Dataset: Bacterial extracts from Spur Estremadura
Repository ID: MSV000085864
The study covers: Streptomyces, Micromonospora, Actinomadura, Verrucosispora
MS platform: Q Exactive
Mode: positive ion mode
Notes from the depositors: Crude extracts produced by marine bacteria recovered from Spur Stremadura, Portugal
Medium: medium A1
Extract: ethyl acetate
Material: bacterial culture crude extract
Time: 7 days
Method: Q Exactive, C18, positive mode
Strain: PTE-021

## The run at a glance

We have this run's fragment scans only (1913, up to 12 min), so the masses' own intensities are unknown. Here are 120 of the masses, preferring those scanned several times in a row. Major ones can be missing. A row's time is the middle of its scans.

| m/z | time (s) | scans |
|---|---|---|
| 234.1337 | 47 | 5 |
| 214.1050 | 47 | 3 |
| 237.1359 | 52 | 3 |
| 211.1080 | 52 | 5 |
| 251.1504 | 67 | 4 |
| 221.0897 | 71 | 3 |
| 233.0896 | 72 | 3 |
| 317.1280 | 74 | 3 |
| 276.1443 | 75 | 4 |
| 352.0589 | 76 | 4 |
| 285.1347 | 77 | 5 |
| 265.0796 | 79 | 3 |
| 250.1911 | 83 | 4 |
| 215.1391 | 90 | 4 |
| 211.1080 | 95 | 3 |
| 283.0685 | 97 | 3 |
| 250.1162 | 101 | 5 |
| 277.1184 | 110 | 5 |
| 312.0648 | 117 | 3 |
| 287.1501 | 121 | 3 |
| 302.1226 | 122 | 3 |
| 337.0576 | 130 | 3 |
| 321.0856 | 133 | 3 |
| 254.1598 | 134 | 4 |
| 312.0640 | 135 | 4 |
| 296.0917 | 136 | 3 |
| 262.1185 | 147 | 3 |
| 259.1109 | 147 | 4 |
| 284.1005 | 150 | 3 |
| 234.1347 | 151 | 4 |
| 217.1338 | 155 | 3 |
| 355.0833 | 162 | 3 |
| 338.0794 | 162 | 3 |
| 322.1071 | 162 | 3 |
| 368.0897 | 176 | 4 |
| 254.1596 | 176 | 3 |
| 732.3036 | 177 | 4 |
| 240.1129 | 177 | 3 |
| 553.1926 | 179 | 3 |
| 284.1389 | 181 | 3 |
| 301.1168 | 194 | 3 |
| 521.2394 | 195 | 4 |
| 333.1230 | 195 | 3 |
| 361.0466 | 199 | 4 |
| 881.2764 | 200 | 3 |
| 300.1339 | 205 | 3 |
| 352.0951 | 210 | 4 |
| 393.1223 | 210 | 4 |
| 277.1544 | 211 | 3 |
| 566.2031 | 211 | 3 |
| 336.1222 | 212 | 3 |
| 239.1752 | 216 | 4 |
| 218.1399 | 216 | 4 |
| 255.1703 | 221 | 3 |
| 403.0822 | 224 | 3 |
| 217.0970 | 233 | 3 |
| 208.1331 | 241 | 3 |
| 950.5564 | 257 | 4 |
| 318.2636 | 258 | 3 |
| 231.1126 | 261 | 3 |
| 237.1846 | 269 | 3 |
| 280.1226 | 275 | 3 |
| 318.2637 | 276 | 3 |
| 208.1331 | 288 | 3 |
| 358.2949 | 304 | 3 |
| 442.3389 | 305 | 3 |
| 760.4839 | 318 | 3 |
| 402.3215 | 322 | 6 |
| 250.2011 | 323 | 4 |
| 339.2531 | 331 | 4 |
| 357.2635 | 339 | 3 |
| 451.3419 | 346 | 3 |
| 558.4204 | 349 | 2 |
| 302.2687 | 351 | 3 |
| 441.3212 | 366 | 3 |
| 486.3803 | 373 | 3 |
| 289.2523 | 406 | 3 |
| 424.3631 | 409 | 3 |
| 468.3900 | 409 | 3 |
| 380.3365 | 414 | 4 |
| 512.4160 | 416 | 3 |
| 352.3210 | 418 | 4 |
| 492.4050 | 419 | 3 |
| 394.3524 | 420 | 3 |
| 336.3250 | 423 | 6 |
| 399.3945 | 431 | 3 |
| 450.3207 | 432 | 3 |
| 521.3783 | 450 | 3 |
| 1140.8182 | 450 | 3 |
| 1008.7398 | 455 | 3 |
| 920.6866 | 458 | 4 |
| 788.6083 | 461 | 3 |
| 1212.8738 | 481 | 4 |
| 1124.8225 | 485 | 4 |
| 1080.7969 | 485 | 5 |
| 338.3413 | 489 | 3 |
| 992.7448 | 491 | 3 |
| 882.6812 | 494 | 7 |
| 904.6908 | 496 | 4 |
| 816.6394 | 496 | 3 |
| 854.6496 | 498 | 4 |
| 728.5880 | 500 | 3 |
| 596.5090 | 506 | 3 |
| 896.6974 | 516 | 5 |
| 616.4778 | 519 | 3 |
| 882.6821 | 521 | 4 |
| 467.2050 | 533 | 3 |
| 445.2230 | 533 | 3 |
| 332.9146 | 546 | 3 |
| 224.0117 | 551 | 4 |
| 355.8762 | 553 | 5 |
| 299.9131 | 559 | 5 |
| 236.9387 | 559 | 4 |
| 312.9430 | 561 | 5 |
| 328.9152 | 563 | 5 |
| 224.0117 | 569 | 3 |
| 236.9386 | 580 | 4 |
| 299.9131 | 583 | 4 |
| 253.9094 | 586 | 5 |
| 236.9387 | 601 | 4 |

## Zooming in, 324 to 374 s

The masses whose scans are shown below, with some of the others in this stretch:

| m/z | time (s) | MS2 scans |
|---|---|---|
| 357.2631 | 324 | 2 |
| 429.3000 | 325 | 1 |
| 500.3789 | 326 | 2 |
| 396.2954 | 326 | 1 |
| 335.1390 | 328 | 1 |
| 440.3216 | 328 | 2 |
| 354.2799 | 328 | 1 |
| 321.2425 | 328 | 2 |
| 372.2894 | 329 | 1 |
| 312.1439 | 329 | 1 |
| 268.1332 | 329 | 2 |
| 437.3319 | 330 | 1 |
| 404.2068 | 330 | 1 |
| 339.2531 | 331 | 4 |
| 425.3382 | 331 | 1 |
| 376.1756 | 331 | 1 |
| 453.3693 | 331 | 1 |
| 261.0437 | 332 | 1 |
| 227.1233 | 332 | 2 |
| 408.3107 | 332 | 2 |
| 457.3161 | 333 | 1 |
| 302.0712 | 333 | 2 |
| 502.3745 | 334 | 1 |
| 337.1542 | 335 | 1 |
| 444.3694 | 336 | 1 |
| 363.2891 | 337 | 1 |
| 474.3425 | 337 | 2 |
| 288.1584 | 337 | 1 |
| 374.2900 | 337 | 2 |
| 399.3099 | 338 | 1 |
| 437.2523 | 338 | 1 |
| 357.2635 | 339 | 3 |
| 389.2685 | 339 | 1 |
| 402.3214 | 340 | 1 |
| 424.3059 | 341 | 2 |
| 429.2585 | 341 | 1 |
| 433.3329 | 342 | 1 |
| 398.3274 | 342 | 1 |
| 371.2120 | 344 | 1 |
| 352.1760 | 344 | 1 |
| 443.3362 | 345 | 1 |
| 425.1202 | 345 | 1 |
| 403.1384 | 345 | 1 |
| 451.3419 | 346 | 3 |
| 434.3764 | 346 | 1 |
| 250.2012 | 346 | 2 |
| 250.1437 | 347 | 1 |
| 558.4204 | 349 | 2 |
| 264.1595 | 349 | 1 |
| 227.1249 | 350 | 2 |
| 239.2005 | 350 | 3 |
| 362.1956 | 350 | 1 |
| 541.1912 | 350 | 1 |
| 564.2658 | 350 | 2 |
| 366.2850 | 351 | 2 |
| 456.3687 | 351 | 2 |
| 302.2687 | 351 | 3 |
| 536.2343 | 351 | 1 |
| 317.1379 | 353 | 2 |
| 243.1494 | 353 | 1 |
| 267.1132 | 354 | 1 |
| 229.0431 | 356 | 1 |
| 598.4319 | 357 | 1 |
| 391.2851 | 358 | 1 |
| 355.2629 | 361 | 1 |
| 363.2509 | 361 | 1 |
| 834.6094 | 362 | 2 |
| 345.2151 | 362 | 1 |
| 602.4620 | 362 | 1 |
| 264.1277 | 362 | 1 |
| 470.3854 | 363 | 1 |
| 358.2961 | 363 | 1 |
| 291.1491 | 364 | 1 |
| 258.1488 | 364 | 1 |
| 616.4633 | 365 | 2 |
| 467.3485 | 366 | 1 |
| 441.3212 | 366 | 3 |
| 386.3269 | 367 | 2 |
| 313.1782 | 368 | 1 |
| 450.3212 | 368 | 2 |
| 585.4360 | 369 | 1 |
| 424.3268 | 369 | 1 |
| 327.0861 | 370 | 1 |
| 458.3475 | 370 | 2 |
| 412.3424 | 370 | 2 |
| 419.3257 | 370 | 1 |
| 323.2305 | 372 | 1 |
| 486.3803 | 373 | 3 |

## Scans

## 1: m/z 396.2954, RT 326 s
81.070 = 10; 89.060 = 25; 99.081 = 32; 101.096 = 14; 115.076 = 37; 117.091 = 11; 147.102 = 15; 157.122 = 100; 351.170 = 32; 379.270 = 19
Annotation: Neutral losses: NH3 to 379.270. Fragments with one fitting formula: 157.122 C9H17O2+, 147.102 C7H15O3+, 117.091 C6H13O2+, 115.076 C6H11O2+, 101.096 C6H13O+, 99.081 C6H11O+, 89.060 C4H9O2+, 81.070 C6H9+. Possible markers: 89.060 (polyethylene glycol unit).

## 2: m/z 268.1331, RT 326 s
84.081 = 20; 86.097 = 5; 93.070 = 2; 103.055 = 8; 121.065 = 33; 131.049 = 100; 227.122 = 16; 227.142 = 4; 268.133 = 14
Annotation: Likely N-trans-cinnamoyltyramine, O=C(C=Cc1ccccc1)NCCc1ccc(O)cc1 (C17H17NO2, [M+H]+). Confidence 0.70. Class: Cinnamic acids and derivatives.
Possible structures for C17H17NO2 [M+H]+ (probability):
- N-trans-cinnamoyltyramine, O=C(C=Cc1ccccc1)NCCc1ccc(O)cc1: 70%
- not listed: 30%
Annotated peaks:
- 84.081 = C5H10N+
- 86.097 = C5H12N+
- 103.055 = C8H7+ (piece *C=Cc1ccccc1)
- 121.065 = C8H9O+ (piece *CCc1ccc(O)cc1)
- 131.049 = C9H7O+ (piece *C(=O)C=Cc1ccccc1)
- 268.133 = C17H18NO2+ precursor

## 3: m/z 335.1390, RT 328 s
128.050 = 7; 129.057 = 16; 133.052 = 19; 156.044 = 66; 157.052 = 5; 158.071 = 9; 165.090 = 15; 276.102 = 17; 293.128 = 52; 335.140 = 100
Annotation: Ion formula probably C20H19N2O3+. Confidence 0.68.
Annotated peaks:
- 128.050 = C9H6N+
- 129.057 = C9H7N+•
- 133.052 = C8H7NO+•
- 156.044 = C10H6NO+
- 165.090 = C10H13O2+
- 276.102 = C18H14NO2+ (C2H5NO lost)
- 293.128 = C18H17N2O2+ (C2H2O lost)
- 335.140 = C20H19N2O3+ precursor

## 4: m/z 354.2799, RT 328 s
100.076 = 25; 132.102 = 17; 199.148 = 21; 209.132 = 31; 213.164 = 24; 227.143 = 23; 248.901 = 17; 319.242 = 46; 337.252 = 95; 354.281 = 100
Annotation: Ranked ion formulas (unconfirmed): C24H36NO+ 0.84. The first would be C24H35NO as [M+H]+. If C24H36NO+: peaks explained: 337.252 C24H33O+, 319.242 C24H31+, 227.143 C16H19O+, 213.164 C16H21+, 209.132 C16H17+, 199.148 C15H19+, 100.076 C5H10NO+.

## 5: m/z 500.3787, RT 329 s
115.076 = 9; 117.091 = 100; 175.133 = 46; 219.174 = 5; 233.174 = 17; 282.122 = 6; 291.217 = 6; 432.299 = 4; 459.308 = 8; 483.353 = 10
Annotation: Likely PPG (8), CC(O)COC(C)COC(C)COC(C)COC(C)COC(C)COC(C)COC(C)CO (C24H50O9, [M+NH4]+). Confidence 0.76. Class: Organooxygen compounds.
Possible structures for C24H50O9 [M+NH4]+ (probability):
- PPG (8), CC(O)COC(C)COC(C)COC(C)COC(C)COC(C)COC(C)COC(C)CO: 76%
- OCCCOCCCOCCCOCCCOCCCOCCCOCCCOCCCO: 5%
- CC(O)COC(C)COC(C)COC(C)COCC(C)OCC(C)OCC(C)OCC(C)O: 4%
- not listed: 15%
Annotated peaks:
- 115.076 = C6H11O2+
- 117.091 = C6H13O2+
- 175.133 = C9H19O3+
- 219.174 = C15H23O+
- 233.174 = C12H25O4+
- 483.353 = C24H51O9+ (NH3 lost)

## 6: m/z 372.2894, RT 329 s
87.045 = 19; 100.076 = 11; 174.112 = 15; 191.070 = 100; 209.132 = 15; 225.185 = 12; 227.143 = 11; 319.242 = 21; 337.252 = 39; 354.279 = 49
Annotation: Ion formula probably C24H38NO2+. Confidence 0.81.
Annotated peaks:
- 87.045 = C4H7O2+
- 100.076 = C5H10NO+
- 225.185 = C14H25O2+
- 227.143 = C16H19O+
- 319.242 = C24H31+ (2 H2O + NH3 lost)
- 337.252 = C24H33O+ (H2O + NH3 lost)
- 354.279 = C24H36NO+ (H2O lost)

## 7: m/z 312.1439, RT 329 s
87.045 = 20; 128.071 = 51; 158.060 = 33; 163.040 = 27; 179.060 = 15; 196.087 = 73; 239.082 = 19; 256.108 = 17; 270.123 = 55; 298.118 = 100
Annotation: Ion formula probably C15H22NO6+. This ion alone may not settle the call.

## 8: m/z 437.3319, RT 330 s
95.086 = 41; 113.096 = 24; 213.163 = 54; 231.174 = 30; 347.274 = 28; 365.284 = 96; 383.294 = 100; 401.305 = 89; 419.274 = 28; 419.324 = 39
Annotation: Fragments with one fitting formula: 113.096 C7H13O+, 95.086 C7H11+.

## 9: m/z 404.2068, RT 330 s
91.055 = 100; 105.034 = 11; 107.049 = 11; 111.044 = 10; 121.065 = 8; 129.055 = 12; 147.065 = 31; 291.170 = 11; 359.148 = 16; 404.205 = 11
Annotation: Ion formula probably C22H30NO6+. Confidence 0.63.
Annotated peaks:
- 91.055 = C7H7+
- 105.034 = C7H5O+
- 107.049 = C7H7O+
- 111.044 = C6H7O2+
- 121.065 = C8H9O+
- 129.055 = C6H9O3+
- 147.065 = C6H11O4+
- 359.148 = C20H23O6+ (C2H7N lost)
- 404.205 = C22H30NO6+ precursor

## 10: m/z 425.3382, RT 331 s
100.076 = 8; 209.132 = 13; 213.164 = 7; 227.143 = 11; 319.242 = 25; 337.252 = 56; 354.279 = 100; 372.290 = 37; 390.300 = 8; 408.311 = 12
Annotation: Tentatively CC(CCC(N)=O)C1CCC2C3C(O)CC4CC(O)CCC4(C)C3CC(O)C12C (C24H41NO4, [M+NH4]+). Confidence 0.57.
Possible structures for C24H41NO4 [M+NH4]+ (probability):
- CC(CCC(N)=O)C1CCC2C3C(O)CC4CC(O)CCC4(C)C3CC(O)C12C: 57%
- not listed: 43%
Annotated peaks:
- 100.076 = C5H10NO+
- 209.132 = C16H17+
- 213.164 = C16H21+
- 227.143 = C16H19O+
- 354.279 = C24H36NO+
- 372.290 = C24H38NO2+ (2 H2O + NH3 lost)
- 390.300 = C24H40NO3+ (H2O + NH3 lost)
- 408.311 = C24H42NO4+ (NH3 lost)

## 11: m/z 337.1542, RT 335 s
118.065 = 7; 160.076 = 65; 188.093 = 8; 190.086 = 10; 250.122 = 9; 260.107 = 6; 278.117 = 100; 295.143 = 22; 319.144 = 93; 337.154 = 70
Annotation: C20H21N2O3+; most likely C20H20N2O3 as [M+H]+. No structure assigned. Confidence 0.92.
Annotated peaks:
- 118.065 = C8H8N+
- 160.076 = C10H10NO+
- 190.086 = C11H12NO2+
- 250.122 = C17H16NO+ (C3H5NO2 lost)
- 260.107 = C18H14NO+ (C2H7NO2 lost)
- 278.117 = C18H16NO2+ (C2H5NO lost)
- 295.143 = C18H19N2O2+ (C2H2O lost)
- 319.144 = C20H19N2O2+ (H2O lost)
- 337.154 = C20H21N2O3+ precursor

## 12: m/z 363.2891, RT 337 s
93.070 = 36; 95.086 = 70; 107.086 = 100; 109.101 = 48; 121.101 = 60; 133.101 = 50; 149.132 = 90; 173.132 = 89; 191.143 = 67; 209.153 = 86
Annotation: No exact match. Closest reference: FA 20:3 ([M+H]+ 307.2632), shifted by +56.0262 (+C3H4O). 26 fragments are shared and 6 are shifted. So [M+H]+ of C23H38O3. The link is tentative.
Annotated peaks:
- 93.070 = C7H9+
- 95.086 = C7H11+
- 107.086 = C8H11+
- 109.101 = C8H13+
- 121.101 = C9H13+
- 133.101 = C10H13+
- 149.132 = C11H17+
- 173.132 = C13H17+
- 191.143 = C13H19O+
- 209.153 = C13H21O2+

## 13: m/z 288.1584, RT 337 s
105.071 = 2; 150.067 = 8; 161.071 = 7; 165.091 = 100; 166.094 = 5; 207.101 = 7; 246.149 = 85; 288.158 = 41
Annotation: C17H22NO3+; most likely C17H21NO3 as [M+H]+. No structure assigned. Confidence 0.71.
Annotated peaks:
- 165.091 = C10H13O2+
- 207.101 = C12H15O3+ (C5H7N lost)
- 246.149 = C15H20NO2+ (C2H2O lost)
- 288.158 = C17H22NO3+ precursor

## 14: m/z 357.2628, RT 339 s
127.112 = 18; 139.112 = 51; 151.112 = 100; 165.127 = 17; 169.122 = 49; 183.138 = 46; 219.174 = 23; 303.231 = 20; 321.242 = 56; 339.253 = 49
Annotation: C20H37O5+; most likely C20H36O5 as [M+H]+. No structure assigned. Confidence 0.89.
Possible structures for C20H36O5 [M+H]+ (probability):
- Lagochilin, CC1CCC2C(C)(CO)C(O)CCC2(C)C12CCC(CO)(CCO)O2: 9%
- CC(C)(O)C1CCC(C)(C2CCC(C3(C)CCC(C(C)(C)O)O3)O2)O1: 4%
- not listed: 87%
Annotated peaks:
- 127.112 = C8H15O+
- 139.112 = C9H15O+
- 151.112 = C10H15O+
- 165.127 = C11H17O+
- 169.122 = C10H17O2+
- 183.138 = C11H19O2+
- 303.231 = C20H31O2+ (3 H2O lost)
- 321.242 = C20H33O3+ (2 H2O lost)
- 339.253 = C20H35O4+ (H2O lost)

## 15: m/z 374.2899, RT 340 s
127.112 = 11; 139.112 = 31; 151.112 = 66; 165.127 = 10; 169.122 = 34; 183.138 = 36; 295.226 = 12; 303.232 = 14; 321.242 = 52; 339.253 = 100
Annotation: Elutes with scan 14, and the two masses fit one molecule, C20H36O5, as [M+H]+ there and [M+NH4]+ here. So this ion is probably C20H40NO5+.
Annotated peaks:
- 127.112 = C8H15O+
- 139.112 = C9H15O+
- 151.112 = C10H15O+
- 165.127 = C11H17O+
- 169.122 = C10H17O2+
- 183.138 = C11H19O2+
- 295.226 = C18H31O3+
- 303.232 = C20H31O2+
- 321.242 = C20H33O3+ (2 H2O + NH3 lost)
- 339.253 = C20H35O4+ (H2O + NH3 lost)

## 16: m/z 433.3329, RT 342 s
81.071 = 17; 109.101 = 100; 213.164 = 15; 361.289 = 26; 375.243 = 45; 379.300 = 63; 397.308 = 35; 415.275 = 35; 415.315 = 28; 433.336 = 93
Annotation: Fragments with one fitting formula: 109.101 C8H13+.

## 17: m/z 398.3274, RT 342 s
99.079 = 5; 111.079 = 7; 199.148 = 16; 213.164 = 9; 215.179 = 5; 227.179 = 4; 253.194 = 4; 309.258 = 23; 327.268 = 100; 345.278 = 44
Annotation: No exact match. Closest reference: trihydroxycholestanoic acid, CC(CCCC(C)C1CCC2C3C(O)CC4CC(O)CCC4(C)C3CC(O)C12C)C(=O)O ([M+NH4]+ 468.3684), shifted by -70.0419 (-C4H6O). (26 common, 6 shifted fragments) Ion C23H44NO4+, neutral C23H40O4. Treat the relationship as a lead only.
Annotated peaks:
- 199.148 = C15H19+
- 213.164 = C16H21+
- 215.179 = C16H23+
- 309.258 = C23H33+
- 327.268 = C23H35O+
- 345.278 = C23H37O2+ (2 H2O + NH3 lost)

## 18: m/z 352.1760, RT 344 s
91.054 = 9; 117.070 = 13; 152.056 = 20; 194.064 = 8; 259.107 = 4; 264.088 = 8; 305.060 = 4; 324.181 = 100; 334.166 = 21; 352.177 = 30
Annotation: Neutral losses: H2O to 334.166, CO to 324.181. Fragments with one fitting formula: 117.070 C9H9+, 91.054 C7H7+.

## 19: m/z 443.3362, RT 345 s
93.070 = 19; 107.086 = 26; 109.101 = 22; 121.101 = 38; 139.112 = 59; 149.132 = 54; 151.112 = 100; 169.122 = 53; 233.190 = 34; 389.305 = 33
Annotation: Ranked ion formulas (unconfirmed): C25H47O6+ 0.83. The first would be C25H46O6 as [M+H]+. If C25H47O6+: assigned product ions: 389.305 C25H41O3+, 233.190 C16H25O+, 169.122 C10H17O2+, 151.112 C10H15O+, 149.132 C11H17+, 139.112 C9H15O+, 121.101 C9H13+, 109.101 C8H13+, 107.086 C8H11+, 93.070 C7H9+. Neutral losses: 3 H2O to 389.305.

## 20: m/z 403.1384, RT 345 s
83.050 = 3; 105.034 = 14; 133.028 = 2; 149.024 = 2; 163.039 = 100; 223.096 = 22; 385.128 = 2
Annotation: Ion formula probably C21H23O8+. This ion alone may not settle the call. Confidence 0.84.
Annotated peaks:
- 105.034 = C7H5O+
- 163.039 = C9H7O3+
- 223.096 = C12H15O4+

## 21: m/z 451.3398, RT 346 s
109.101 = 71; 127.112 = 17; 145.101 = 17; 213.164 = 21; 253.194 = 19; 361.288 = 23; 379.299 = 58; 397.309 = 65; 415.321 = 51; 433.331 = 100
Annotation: C27H47O5+; most likely C27H46O5 as [M+H]+. No structure assigned. Confidence 0.70. Class: Steroids and steroid derivatives.
Annotated peaks:
- 109.101 = C8H13+
- 127.112 = C8H15O+
- 145.101 = C11H13+
- 213.164 = C16H21+
- 361.288 = C27H37+
- 379.299 = C27H39O+
- 397.309 = C27H41O2+ (3 H2O lost)
- 415.321 = C27H43O3+ (2 H2O lost)
- 433.331 = C27H45O4+ (H2O lost)

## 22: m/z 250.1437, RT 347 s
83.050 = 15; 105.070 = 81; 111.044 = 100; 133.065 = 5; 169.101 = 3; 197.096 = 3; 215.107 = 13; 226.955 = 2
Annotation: The ion is C14H20NO3+. Confidence 1.00. Class: Benzene and substituted derivatives.
Annotated peaks:
- 83.050 = C5H7O+
- 105.070 = C8H9+
- 111.044 = C6H7O2+
- 133.065 = C9H9O+
- 215.107 = C14H15O2+ (H2O + NH3 lost)

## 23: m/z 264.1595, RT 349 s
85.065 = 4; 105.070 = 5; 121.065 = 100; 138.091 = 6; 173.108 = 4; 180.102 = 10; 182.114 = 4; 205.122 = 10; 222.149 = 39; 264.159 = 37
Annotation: The ion is C15H22NO3+. Confidence 1.00.
Annotated peaks:
- 105.070 = C8H9+
- 121.065 = C8H9O+
- 138.091 = C8H12NO+
- 180.102 = C10H14NO2+ (C5H8O lost)
- 205.122 = C13H17O2+ (C2H5NO lost)
- 222.149 = C13H20NO2+ (C2H2O lost)
- 264.159 = C15H22NO3+ precursor

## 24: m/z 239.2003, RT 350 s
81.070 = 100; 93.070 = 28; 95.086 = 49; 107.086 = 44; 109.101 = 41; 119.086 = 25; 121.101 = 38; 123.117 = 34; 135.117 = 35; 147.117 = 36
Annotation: The ion is C15H27O2+. Confidence 1.00.
Annotated peaks:
- 81.070 = C6H9+
- 93.070 = C7H9+
- 95.086 = C7H11+
- 107.086 = C8H11+
- 109.101 = C8H13+
- 119.086 = C9H11+
- 121.101 = C9H13+
- 123.117 = C9H15+
- 135.117 = C10H15+

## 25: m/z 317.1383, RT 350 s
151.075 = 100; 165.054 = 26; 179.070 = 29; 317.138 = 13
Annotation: Neutral formula C18H20O5 ([M+H]+); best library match 1,2-bis(3,4-dimethoxyphenyl)ethanone, SMILES COc1ccc(CC(=O)c2ccc(OC)c(OC)c2)cc1OC. (Phenylpropanoids and polyketides / Stilbenes).
Annotated peaks:
- 151.075 = C9H11O2+ (piece *Cc1ccc(OC)c(OC)c1)
- 165.054 = C9H9O3+ (piece *C(=O)c1ccc(OC)c(OC)c1)
- 179.070 = C10H11O3+
- 317.138 = C18H21O5+ precursor

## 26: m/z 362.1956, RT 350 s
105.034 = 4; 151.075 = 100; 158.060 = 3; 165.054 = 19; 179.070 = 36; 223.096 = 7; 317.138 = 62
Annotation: The ion is C20H28NO5+. Confidence 0.99.
Annotated peaks:
- 151.075 = C9H11O2+
- 165.054 = C9H9O3+
- 179.070 = C10H11O3+
- 223.096 = C12H15O4+
- 317.138 = C18H21O5+ (C2H7N lost)

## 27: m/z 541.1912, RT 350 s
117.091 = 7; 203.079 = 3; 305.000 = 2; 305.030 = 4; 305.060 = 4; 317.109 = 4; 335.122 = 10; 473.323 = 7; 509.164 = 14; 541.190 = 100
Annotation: Neutral losses: CH4O to 509.164. Fragments with one fitting formula: 117.091 C6H13O2+.

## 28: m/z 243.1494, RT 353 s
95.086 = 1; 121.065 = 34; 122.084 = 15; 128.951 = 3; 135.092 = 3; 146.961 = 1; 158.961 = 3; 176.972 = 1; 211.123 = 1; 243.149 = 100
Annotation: C15H19N2O+; most likely C15H18N2O as [M+H]+. No structure assigned. Confidence 0.93. Class: Phenol ethers.
Annotated peaks:
- 121.065 = C8H9O+
- 122.084 = C7H10N2+•
- 135.092 = C8H11N2+
- 243.149 = C15H19N2O+ precursor

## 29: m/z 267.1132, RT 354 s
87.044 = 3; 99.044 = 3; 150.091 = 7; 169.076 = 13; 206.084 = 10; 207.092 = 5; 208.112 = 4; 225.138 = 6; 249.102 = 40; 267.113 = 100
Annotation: C16H15N2O2+; most likely C16H14N2O2 as [M+H]+. No structure assigned. Confidence 0.82.
Possible structures for C16H14N2O2 [M+H]+ (probability):
- CC(=O)CCC(=O)c1nccc2c1[nH]c1ccccc12 (in silico): 12%
- not listed: 88%
Annotated peaks:
- 87.044 = C4H7O2+
- 99.044 = C5H7O2+
- 169.076 = C11H9N2+ (C5H6O2 lost)
- 206.084 = C14H10N2+•
- 207.092 = C14H11N2+ (C2H4O2 lost)
- 208.112 = C15H14N+ (CHNO2 lost)
- 249.102 = C16H13N2O+ (H2O lost)
- 267.113 = C16H15N2O2+ precursor

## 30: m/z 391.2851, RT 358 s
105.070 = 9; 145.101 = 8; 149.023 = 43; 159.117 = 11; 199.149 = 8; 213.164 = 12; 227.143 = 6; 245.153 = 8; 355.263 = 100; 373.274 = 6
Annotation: The ion is C24H39O4+. Confidence 1.00. Class: Steroids and steroid derivatives.
Annotated peaks:
- 105.070 = C8H9+
- 145.101 = C11H13+
- 149.023 = C8H5O3+
- 159.117 = C12H15+
- 199.149 = C15H19+
- 213.164 = C16H21+
- 245.153 = C16H21O2+
- 355.263 = C24H35O2+ (2 H2O lost)
- 373.274 = C24H37O3+ (H2O lost)

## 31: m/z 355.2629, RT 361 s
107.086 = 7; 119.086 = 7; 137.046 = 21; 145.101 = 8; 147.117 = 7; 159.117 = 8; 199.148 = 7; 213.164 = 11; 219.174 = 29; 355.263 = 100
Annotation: C24H35O2+; most likely C24H38O4 as [M+H-2H2O]+. No structure assigned. Confidence 0.93. Class: Steroids and steroid derivatives.
Possible structures for C24H38O4 [M+H-2H2O]+ (probability):
- Apocholic acid, CC(CCC(=O)O)C1CCC2=C3CCC4CC(O)CCC4(C)C3CC(O)C21C: 24%
- CC(CCC(=O)O)C1CCC2C3C(O)CC4CCC=CC4(C)C3CC(O)C12C: 12%
- not listed: 64%
Annotated peaks:
- 107.086 = C8H11+
- 119.086 = C9H11+
- 145.101 = C11H13+
- 147.117 = C11H15+
- 159.117 = C12H15+
- 199.148 = C15H19+
- 213.164 = C16H21+
- 219.174 = C15H23O+
- 355.263 = C24H35O2+ precursor

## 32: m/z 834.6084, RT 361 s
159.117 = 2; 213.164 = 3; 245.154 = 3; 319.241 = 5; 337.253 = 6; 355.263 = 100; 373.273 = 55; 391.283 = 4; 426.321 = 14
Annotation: The ion is C48H84NO10+. Confidence 0.95.
Annotated peaks:
- 319.241 = C24H31+
- 337.253 = C24H33O+
- 355.263 = C24H35O2+
- 373.273 = C24H37O3+
- 426.321 = C24H44NO5+

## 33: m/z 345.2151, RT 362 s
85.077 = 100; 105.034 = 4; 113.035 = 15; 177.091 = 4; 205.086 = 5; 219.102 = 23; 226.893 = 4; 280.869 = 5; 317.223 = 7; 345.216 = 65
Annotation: Fragments with one fitting formula: 113.035 C4H5N2O2+, 85.077 C4H9N2+.

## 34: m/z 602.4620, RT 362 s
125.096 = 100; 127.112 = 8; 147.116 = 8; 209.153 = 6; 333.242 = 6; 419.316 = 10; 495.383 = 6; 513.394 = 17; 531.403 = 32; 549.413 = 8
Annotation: Ion formula probably C33H64NO8+. Confidence 0.83.
Possible structures for C33H60O8 [M+NH4]+ (probability):
- PM-Toxin A, CCCCCC(O)CC(=O)CCCCCC(O)CC(=O)CCCCCC(O)CC(=O)CCCCCC(O)CC(C)=O: 14%
- Antibiotic X 14889A, CCC(C(=O)C(C)C(O)C(C)C1OC(O)(CC)C(C)CC1C)C1OC(C)(C2(O)OC(CC)(C(C)O)CC2C)CC1C: 13%
- not listed: 73%
Annotated peaks:
- 125.096 = C8H13O+
- 127.112 = C8H15O+
- 147.116 = C11H15+
- 209.153 = C13H21O2+
- 513.394 = C33H53O4+
- 531.403 = C33H55O5+
- 549.413 = C33H57O6+ (2 H2O + NH3 lost)

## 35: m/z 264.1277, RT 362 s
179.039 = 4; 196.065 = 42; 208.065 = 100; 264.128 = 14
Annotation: C12H18N5S+; most likely C12H17N5S as [M+H]+. No structure assigned. Confidence 0.99. Class: Imidazopyrimidines.
Possible structures for C12H17N5S [M+H]+ (probability):
- CSc1nc(NCC=C(C)C)c2ncn(C)c2n1: 50%
- CSc1nc(NCC=C(C)C)c2c(ncn2C)n1: 9%
- CSc1nc(NCC=C(C)C)c2n[nH]c(C)c2n1: 3%
- not listed: 38%
Annotated peaks:
- 179.039 = C7H7N4S+ (C5H11N lost)
- 196.065 = C7H10N5S+ (C5H8 lost)
- 208.065 = C8H10N5S+ (C4H8 lost)
- 264.128 = C12H18N5S+ precursor

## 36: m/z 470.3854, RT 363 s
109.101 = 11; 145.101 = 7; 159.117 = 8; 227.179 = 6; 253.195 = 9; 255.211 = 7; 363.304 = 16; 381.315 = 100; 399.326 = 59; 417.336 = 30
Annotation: C27H52NO5+; most likely C27H48O5 as [M+NH4]+. No structure assigned. Confidence 0.98. Class: Steroids and steroid derivatives.
Possible structures for C27H48O5 [M+NH4]+ (probability):
- 5beta-Bufol, CC(CCCC(C)(O)CO)C1CCC2C3C(O)CC4CC(O)CCC4(C)C3CC(O)C12C: 14%
- 5b-Cholestane-3a,7a,12a,24,25-pentol, CC(CCC(O)C(C)(C)O)C1CCC2C3C(O)CC4CC(O)CCC4(C)C3CC(O)C12C: 8%
- 5b-Cholestane-3a,7a,12a,23R,25-pentol, CC(CC(O)CC(C)(C)O)C1CCC2C3C(O)CC4CC(O)CCC4(C)C3CC(O)C12C: 5%
- 5beta-cholestane-3alpha,7alpha,12alpha,24,26-pentol, CC(CO)C(O)CCC(C)C1CCC2C3C(O)CC4CC(O)CCC4(C)C3CC(O)C12C: 4%
- not listed: 69%
Annotated peaks:
- 109.101 = C8H13+
- 145.101 = C11H13+
- 159.117 = C12H15+
- 227.179 = C17H23+
- 253.195 = C19H25+
- 255.211 = C19H27+
- 381.315 = C27H41O+
- 399.326 = C27H43O2+
- 417.336 = C27H45O3+ (2 H2O + NH3 lost)

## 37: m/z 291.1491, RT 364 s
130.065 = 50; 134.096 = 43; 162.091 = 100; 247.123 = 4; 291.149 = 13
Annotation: The ion is C19H19N2O+. Confidence 0.99.
Annotated peaks:
- 130.065 = C9H8N+
- 134.096 = C9H12N+
- 162.091 = C10H12NO+
- 291.149 = C19H19N2O+ precursor

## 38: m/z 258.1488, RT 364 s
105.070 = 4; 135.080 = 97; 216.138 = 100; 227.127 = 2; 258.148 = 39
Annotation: The ion is C16H20NO2+. Confidence 0.98.
Annotated peaks:
- 105.070 = C8H9+
- 135.080 = C9H11O+
- 216.138 = C14H18NO+ (C2H2O lost)
- 258.148 = C16H20NO2+ precursor

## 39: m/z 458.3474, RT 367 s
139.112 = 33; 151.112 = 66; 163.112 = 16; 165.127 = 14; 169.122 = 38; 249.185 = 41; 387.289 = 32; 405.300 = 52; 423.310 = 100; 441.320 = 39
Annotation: C25H48NO6+; most likely C25H44O6 as [M+NH4]+. No structure assigned. Confidence 0.97.
Annotated peaks:
- 139.112 = C9H15O+
- 151.112 = C10H15O+
- 163.112 = C11H15O+
- 165.127 = C11H17O+
- 169.122 = C10H17O2+
- 249.185 = C16H25O2+
- 387.289 = C25H39O3+
- 405.300 = C25H41O4+ (2 H2O + NH3 lost)
- 423.310 = C25H43O5+ (H2O + NH3 lost)
- 441.320 = C25H45O6+ (NH3 lost)

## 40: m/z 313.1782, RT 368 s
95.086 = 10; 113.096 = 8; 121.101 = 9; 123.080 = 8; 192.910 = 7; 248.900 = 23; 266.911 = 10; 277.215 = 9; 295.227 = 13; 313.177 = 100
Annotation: Ion formula probably C18H26NaO3+. This ion alone may not settle the call. Confidence 0.74.
Annotated peaks:
- 95.086 = C7H11+
- 113.096 = C7H13O+
- 121.101 = C9H13+
- 123.080 = C8H11O+
- 313.177 = C18H26NaO3+ precursor

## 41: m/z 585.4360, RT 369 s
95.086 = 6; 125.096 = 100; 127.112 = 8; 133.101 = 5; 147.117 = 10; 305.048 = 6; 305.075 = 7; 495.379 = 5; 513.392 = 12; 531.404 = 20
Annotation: Ion formula probably C33H61O8+. Confidence 0.83.
Possible structures (probability):
- PM-Toxin A, CCCCCC(O)CC(=O)CCCCCC(O)CC(=O)CCCCCC(O)CC(=O)CCCCCC(O)CC(C)=O as [M+H]+: 21%
- Antibiotic X 14889A, CCC(C(=O)C(C)C(O)C(C)C1OC(O)(CC)C(C)CC1C)C1OC(C)(C2(O)OC(CC)(C(C)O)CC2C)CC1C as [M+H]+: 11%
- CCCCCC(O)CC(O)CC(O)CCCC(O)CC(=O)CCCCCC(O)CC(=O)CCCCCC(O)CC(C)=O as [M+H-H2O]+: 6%
- CCCCC1OC1(C)C(O)C(C)C=C(C)CCC(O)C(C)C(O)C(C)C(O)C(C)C1OC(C(C)C(=O)O)CCC1C as [M+H]+ (in silico): 5%
- not listed: 57%
Annotated peaks:
- 95.086 = C7H11+
- 125.096 = C8H13O+
- 127.112 = C8H15O+
- 133.101 = C10H13+
- 147.117 = C11H15+
- 513.392 = C33H53O4+
- 531.404 = C33H55O5+ (3 H2O lost)

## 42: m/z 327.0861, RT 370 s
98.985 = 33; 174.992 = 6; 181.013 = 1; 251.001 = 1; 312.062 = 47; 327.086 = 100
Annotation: C18H15O6+; most likely C18H14O6 as [M+H]+. No structure assigned. Confidence 0.95.
Possible structures for C18H14O6 [M+H]+ (probability):
- COc1ccc(-c2cc(=O)c3c(OC)c4c(cc3o2)OCO4)cc1 (in silico): 12%
- Tlatlancuayin, COc1ccccc1-c1coc2cc3c(c(OC)c2c1=O)OCO3: 4%
- Irisolone methyl ether, COc1ccc(-c2coc3cc4c(c(OC)c3c2=O)OCO4)cc1: 3%
- not listed: 81%
Annotated peaks:
- 312.062 = C17H12O6+•
- 327.086 = C18H15O6+ precursor

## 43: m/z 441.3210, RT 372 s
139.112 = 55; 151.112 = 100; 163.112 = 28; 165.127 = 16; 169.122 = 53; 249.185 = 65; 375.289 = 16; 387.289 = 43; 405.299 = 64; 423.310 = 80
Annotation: Comes out with scan 39, and the two masses fit one molecule, C25H44O6, as [M+NH4]+ there and [M+H]+ here. So this ion is probably C25H45O6+.
Annotated peaks:
- 139.112 = C9H15O+
- 151.112 = C10H15O+
- 163.112 = C11H15O+
- 165.127 = C11H17O+
- 169.122 = C10H17O2+
- 249.185 = C16H25O2+
- 375.289 = C24H39O3+
- 387.289 = C25H39O3+ (3 H2O lost)
- 405.299 = C25H41O4+ (2 H2O lost)
- 423.310 = C25H43O5+ (H2O lost)

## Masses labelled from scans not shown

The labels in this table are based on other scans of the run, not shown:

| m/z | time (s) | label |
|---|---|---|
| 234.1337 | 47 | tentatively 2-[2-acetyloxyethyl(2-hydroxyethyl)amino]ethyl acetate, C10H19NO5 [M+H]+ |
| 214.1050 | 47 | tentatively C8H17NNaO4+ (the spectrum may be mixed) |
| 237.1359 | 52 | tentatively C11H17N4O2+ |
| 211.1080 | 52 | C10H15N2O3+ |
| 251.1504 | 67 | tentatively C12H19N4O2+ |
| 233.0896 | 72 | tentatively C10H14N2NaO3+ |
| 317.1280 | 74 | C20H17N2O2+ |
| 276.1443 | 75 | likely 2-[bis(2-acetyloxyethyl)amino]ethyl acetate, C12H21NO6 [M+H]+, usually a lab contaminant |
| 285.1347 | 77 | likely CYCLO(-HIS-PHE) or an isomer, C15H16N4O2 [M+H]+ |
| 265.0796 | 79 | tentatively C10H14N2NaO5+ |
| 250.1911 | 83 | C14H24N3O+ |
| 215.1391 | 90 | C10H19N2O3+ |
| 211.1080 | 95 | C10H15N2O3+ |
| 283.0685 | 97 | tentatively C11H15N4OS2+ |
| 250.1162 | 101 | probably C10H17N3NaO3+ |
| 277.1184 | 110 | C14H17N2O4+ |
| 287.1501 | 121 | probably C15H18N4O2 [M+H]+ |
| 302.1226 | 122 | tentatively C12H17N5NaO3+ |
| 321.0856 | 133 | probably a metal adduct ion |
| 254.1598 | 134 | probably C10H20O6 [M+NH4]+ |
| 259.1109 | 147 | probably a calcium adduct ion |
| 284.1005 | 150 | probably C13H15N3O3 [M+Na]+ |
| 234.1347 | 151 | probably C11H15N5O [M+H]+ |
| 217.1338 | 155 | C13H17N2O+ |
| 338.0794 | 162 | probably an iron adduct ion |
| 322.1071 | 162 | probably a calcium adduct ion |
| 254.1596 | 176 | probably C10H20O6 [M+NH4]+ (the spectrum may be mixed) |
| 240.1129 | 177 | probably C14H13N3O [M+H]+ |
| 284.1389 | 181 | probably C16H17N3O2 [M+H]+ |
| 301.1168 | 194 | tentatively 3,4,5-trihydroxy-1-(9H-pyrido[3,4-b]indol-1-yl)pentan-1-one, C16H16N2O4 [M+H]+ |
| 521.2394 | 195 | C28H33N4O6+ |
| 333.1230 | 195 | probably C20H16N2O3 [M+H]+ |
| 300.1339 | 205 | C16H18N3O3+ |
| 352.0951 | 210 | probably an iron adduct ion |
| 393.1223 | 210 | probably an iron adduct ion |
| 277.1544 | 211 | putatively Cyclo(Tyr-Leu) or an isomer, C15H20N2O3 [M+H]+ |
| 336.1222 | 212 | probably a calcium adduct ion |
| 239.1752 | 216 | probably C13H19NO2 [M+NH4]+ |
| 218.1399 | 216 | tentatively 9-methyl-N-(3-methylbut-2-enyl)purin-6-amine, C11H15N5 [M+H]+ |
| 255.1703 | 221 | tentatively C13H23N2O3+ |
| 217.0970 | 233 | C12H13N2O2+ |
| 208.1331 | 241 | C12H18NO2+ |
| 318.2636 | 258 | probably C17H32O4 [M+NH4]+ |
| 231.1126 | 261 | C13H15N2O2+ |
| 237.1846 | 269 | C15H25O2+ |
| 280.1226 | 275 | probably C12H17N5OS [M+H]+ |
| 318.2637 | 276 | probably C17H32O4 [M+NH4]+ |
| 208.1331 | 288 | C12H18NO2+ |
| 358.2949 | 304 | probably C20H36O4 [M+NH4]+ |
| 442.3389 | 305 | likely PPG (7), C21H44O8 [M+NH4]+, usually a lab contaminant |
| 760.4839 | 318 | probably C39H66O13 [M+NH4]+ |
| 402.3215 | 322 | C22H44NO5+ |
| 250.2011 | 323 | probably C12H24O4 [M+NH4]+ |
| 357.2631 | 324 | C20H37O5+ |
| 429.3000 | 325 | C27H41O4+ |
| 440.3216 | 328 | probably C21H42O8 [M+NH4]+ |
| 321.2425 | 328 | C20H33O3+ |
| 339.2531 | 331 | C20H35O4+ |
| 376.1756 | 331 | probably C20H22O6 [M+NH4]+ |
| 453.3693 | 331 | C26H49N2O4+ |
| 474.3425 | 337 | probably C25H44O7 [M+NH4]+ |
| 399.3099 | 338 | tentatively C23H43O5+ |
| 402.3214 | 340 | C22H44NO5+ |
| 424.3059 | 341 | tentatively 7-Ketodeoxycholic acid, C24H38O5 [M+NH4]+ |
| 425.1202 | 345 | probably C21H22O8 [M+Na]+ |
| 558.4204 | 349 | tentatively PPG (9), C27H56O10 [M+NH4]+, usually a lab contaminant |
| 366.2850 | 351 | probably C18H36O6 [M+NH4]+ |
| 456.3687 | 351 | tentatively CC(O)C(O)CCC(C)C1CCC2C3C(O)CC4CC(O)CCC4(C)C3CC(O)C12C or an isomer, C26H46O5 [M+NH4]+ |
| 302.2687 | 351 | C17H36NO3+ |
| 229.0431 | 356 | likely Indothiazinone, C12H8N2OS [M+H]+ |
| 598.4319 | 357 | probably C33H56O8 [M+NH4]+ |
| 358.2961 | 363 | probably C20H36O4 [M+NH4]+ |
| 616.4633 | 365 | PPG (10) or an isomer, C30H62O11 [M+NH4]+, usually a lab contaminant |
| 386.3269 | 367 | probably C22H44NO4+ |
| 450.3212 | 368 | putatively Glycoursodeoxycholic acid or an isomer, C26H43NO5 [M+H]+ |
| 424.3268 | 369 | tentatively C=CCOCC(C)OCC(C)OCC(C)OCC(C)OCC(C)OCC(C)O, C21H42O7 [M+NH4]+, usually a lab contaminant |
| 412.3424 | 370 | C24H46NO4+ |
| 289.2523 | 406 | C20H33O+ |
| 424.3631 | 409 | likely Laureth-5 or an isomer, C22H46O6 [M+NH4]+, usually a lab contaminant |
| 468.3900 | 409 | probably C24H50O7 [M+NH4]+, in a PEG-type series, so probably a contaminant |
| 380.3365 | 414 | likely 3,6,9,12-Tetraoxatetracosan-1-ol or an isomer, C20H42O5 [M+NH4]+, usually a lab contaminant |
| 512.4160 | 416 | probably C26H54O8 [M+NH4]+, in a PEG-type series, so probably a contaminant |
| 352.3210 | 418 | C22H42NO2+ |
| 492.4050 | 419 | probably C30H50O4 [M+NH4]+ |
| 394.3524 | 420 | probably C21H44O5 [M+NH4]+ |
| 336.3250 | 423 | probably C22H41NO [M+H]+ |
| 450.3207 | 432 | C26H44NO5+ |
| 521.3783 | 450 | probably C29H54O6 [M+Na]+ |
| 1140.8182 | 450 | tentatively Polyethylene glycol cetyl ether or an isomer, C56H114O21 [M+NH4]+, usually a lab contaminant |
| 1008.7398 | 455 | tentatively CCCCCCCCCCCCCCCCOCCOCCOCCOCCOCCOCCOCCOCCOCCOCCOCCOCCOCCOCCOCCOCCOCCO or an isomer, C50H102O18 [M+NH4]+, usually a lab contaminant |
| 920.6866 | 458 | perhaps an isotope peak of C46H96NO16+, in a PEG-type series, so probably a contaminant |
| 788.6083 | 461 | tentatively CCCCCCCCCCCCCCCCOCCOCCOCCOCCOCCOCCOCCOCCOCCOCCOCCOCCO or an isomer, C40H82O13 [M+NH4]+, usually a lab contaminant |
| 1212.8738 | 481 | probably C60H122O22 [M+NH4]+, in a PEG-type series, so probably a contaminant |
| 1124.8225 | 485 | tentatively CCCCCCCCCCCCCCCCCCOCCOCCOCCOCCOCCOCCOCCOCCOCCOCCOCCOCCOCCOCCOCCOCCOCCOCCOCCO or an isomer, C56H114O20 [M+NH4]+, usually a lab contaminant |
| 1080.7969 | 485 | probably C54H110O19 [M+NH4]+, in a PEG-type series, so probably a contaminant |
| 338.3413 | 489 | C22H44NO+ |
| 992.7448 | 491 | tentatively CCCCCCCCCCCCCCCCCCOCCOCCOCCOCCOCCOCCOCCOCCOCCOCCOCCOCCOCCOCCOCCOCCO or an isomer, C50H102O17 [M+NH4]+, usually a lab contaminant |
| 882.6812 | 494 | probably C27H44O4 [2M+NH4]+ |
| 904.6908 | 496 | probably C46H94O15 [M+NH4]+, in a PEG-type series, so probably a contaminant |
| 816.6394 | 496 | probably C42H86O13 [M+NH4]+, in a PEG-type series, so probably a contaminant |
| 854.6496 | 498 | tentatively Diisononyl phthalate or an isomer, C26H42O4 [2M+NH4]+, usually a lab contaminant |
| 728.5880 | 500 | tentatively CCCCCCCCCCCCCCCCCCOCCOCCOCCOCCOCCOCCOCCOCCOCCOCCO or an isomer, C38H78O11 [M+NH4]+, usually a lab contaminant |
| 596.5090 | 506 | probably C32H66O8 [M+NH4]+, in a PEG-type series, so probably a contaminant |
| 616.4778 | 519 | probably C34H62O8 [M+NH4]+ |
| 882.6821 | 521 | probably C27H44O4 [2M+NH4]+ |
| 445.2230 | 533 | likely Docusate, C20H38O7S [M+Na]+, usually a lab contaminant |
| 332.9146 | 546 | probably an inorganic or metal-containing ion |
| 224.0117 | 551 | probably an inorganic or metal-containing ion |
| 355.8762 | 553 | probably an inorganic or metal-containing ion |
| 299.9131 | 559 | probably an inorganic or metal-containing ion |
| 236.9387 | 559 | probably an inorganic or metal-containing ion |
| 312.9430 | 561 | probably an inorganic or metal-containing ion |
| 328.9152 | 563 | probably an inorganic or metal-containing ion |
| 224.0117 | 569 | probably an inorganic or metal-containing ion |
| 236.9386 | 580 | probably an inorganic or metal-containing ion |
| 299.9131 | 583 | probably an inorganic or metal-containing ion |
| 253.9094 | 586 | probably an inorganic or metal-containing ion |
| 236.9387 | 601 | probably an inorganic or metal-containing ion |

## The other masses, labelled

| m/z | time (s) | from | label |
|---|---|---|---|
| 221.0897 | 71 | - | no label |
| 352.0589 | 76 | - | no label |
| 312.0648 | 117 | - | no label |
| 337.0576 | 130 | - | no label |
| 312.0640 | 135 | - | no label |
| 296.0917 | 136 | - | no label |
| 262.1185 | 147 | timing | probably [M+H]+ of the molecule that gives 284.1005 (C13H15N3O3) |
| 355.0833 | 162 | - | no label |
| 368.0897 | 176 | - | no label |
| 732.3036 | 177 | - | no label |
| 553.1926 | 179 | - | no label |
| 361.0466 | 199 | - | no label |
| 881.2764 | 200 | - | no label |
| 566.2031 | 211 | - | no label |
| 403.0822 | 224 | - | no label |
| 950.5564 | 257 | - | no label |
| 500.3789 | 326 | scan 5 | likely PPG (8), C24H50O9 [M+NH4]+, usually a lab contaminant |
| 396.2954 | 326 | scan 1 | no label |
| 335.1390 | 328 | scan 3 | tentatively C20H19N2O3+ |
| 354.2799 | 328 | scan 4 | no label |
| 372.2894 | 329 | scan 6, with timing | probably [M+H-2H2O]+ of the molecule that gives 425.3382 (C24H41NO4) |
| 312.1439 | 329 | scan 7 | tentatively C15H22NO6+ |
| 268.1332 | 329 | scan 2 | likely N-trans-cinnamoyltyramine, C17H17NO2 [M+H]+ |
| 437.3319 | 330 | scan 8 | no label |
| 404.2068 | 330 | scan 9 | tentatively C22H30NO6+ |
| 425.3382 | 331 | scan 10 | tentatively CC(CCC(N)=O)C1CCC2C3C(O)CC4CC(O)CCC4(C)C3CC(O)C12C, C24H41NO4 [M+NH4]+ |
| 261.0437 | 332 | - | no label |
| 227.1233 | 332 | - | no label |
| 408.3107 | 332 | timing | probably [M+H]+ of the molecule that gives 425.3382 (C24H41NO4) |
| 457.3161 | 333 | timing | probably [M+H]+ of the molecule that gives 474.3425 (C25H44O7) |
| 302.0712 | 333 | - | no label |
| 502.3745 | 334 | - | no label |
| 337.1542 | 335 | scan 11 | probably C20H20N2O3 [M+H]+ |
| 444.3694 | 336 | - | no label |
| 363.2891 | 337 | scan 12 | probably C23H38O3 [M+H]+ |
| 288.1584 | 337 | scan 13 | probably C17H21NO3 [M+H]+ |
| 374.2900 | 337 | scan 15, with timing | probably [M+NH4]+ of the molecule that gives 357.2635 (C20H36O5) |
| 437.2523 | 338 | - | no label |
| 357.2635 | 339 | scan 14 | probably C20H36O5 [M+H]+ |
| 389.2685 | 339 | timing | probably [M+H-H2O]+ of the molecule that gives 424.3059 (tentatively 7-Ketodeoxycholic acid) |
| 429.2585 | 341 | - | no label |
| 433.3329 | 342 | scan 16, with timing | probably [M+H-H2O]+ of the molecule that gives 451.3419 (C27H46O5) |
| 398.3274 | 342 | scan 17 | probably C23H40O4 [M+NH4]+ |
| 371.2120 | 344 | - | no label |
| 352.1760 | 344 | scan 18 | no label |
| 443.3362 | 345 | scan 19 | no label |
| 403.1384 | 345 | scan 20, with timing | probably [M+H]+ of the molecule that gives 425.1202 (C21H22O8) |
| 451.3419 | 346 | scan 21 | probably C27H46O5 [M+H]+ |
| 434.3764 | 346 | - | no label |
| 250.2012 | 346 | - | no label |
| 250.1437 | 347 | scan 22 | C14H20NO3+ |
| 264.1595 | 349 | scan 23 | C15H22NO3+ |
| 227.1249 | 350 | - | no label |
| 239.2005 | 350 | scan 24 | C15H27O2+ |
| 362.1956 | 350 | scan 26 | C20H28NO5+ |
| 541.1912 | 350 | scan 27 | no label |
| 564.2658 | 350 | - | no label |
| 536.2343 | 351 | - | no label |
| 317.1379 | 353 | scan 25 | putatively 1,2-bis(3,4-dimethoxyphenyl)ethanone, C18H20O5 [M+H]+ |
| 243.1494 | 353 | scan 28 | probably C15H18N2O [M+H]+ |
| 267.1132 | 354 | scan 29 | probably C16H14N2O2 [M+H]+ |
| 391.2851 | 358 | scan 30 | C24H39O4+ |
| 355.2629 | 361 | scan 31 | probably C24H38O4 [M+H-2H2O]+ |
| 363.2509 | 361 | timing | probably [M+Na]+ of the molecule that gives 358.2961 (C20H36O4) |
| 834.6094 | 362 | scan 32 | C48H84NO10+ |
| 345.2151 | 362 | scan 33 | no label |
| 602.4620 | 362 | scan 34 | tentatively C33H64NO8+ |
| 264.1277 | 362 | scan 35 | probably C12H17N5S [M+H]+ |
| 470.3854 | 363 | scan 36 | probably C27H48O5 [M+NH4]+ |
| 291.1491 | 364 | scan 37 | C19H19N2O+ |
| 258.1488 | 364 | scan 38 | C16H20NO2+ |
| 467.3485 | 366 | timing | probably [M+NH4]+ of the molecule that gives 450.3212 (putatively Glycoursodeoxycholic acid or an isomer) |
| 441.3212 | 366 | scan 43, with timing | probably [M+H]+ of the molecule that gives 458.3475 (C25H44O6) |
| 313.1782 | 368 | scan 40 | tentatively C18H26NaO3+ |
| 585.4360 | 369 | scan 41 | tentatively C33H61O8+ |
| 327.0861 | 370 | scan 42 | probably C18H14O6 [M+H]+ |
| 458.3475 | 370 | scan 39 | probably C25H44O6 [M+NH4]+ |
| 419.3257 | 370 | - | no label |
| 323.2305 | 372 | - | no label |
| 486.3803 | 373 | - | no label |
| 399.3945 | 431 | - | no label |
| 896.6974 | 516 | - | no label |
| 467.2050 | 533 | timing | probably [M+2Na-H]+ of the molecule that gives 445.2230 (likely Docusate), usually a lab contaminant |

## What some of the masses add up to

- At 150 s, 2 masses probably come from one molecule, C13H15N3O3: 284.1005 [M+Na]+ and 262.1185 [M+H]+.
- At 331 s, 3 masses probably come from one molecule, tentatively CC(CCC(N)=O)C1CCC2C3C(O)CC4CC(O)CCC4(C)C3CC(O)C12C (C24H41NO4): 425.3382 [M+NH4]+, 408.3107 [M+H]+ and 372.2894 [M+H-2H2O]+.
- At 337 s, 2 masses probably come from one molecule, C25H44O7: 474.3425 [M+NH4]+ and 457.3161 [M+H]+.
- At 339 s, 2 masses probably come from one molecule, C20H36O5: 357.2635 [M+H]+ and 374.2900 [M+NH4]+.
- At 341 s, 2 masses probably come from one molecule, tentatively 7-Ketodeoxycholic acid (C24H38O5): 424.3059 [M+NH4]+ and 389.2685 [M+H-H2O]+.
- At 345 s, 2 masses probably come from one molecule, C21H22O8: 425.1202 [M+Na]+ and 403.1384 [M+H]+.
- At 346 s, 2 masses probably come from one molecule, C27H46O5: 451.3419 [M+H]+ and 433.3329 [M+H-H2O]+.
- At 363 s, 2 masses probably come from one molecule, C20H36O4: 358.2961 [M+NH4]+ and 363.2509 [M+Na]+.
- At 368 s, 2 masses probably come from one molecule, putatively Glycoursodeoxycholic acid or an isomer (C26H43NO5): 450.3212 [M+H]+ and 467.3485 [M+NH4]+.
- At 370 s, 2 masses probably come from one molecule, C25H44O6: 458.3475 [M+NH4]+ and 441.3212 [M+H]+.
- At 533 s, 2 masses probably come from one molecule, likely Docusate (C20H38O7S), usually a lab contaminant: 445.2230 [M+Na]+ and 467.2050 [M+2Na-H]+.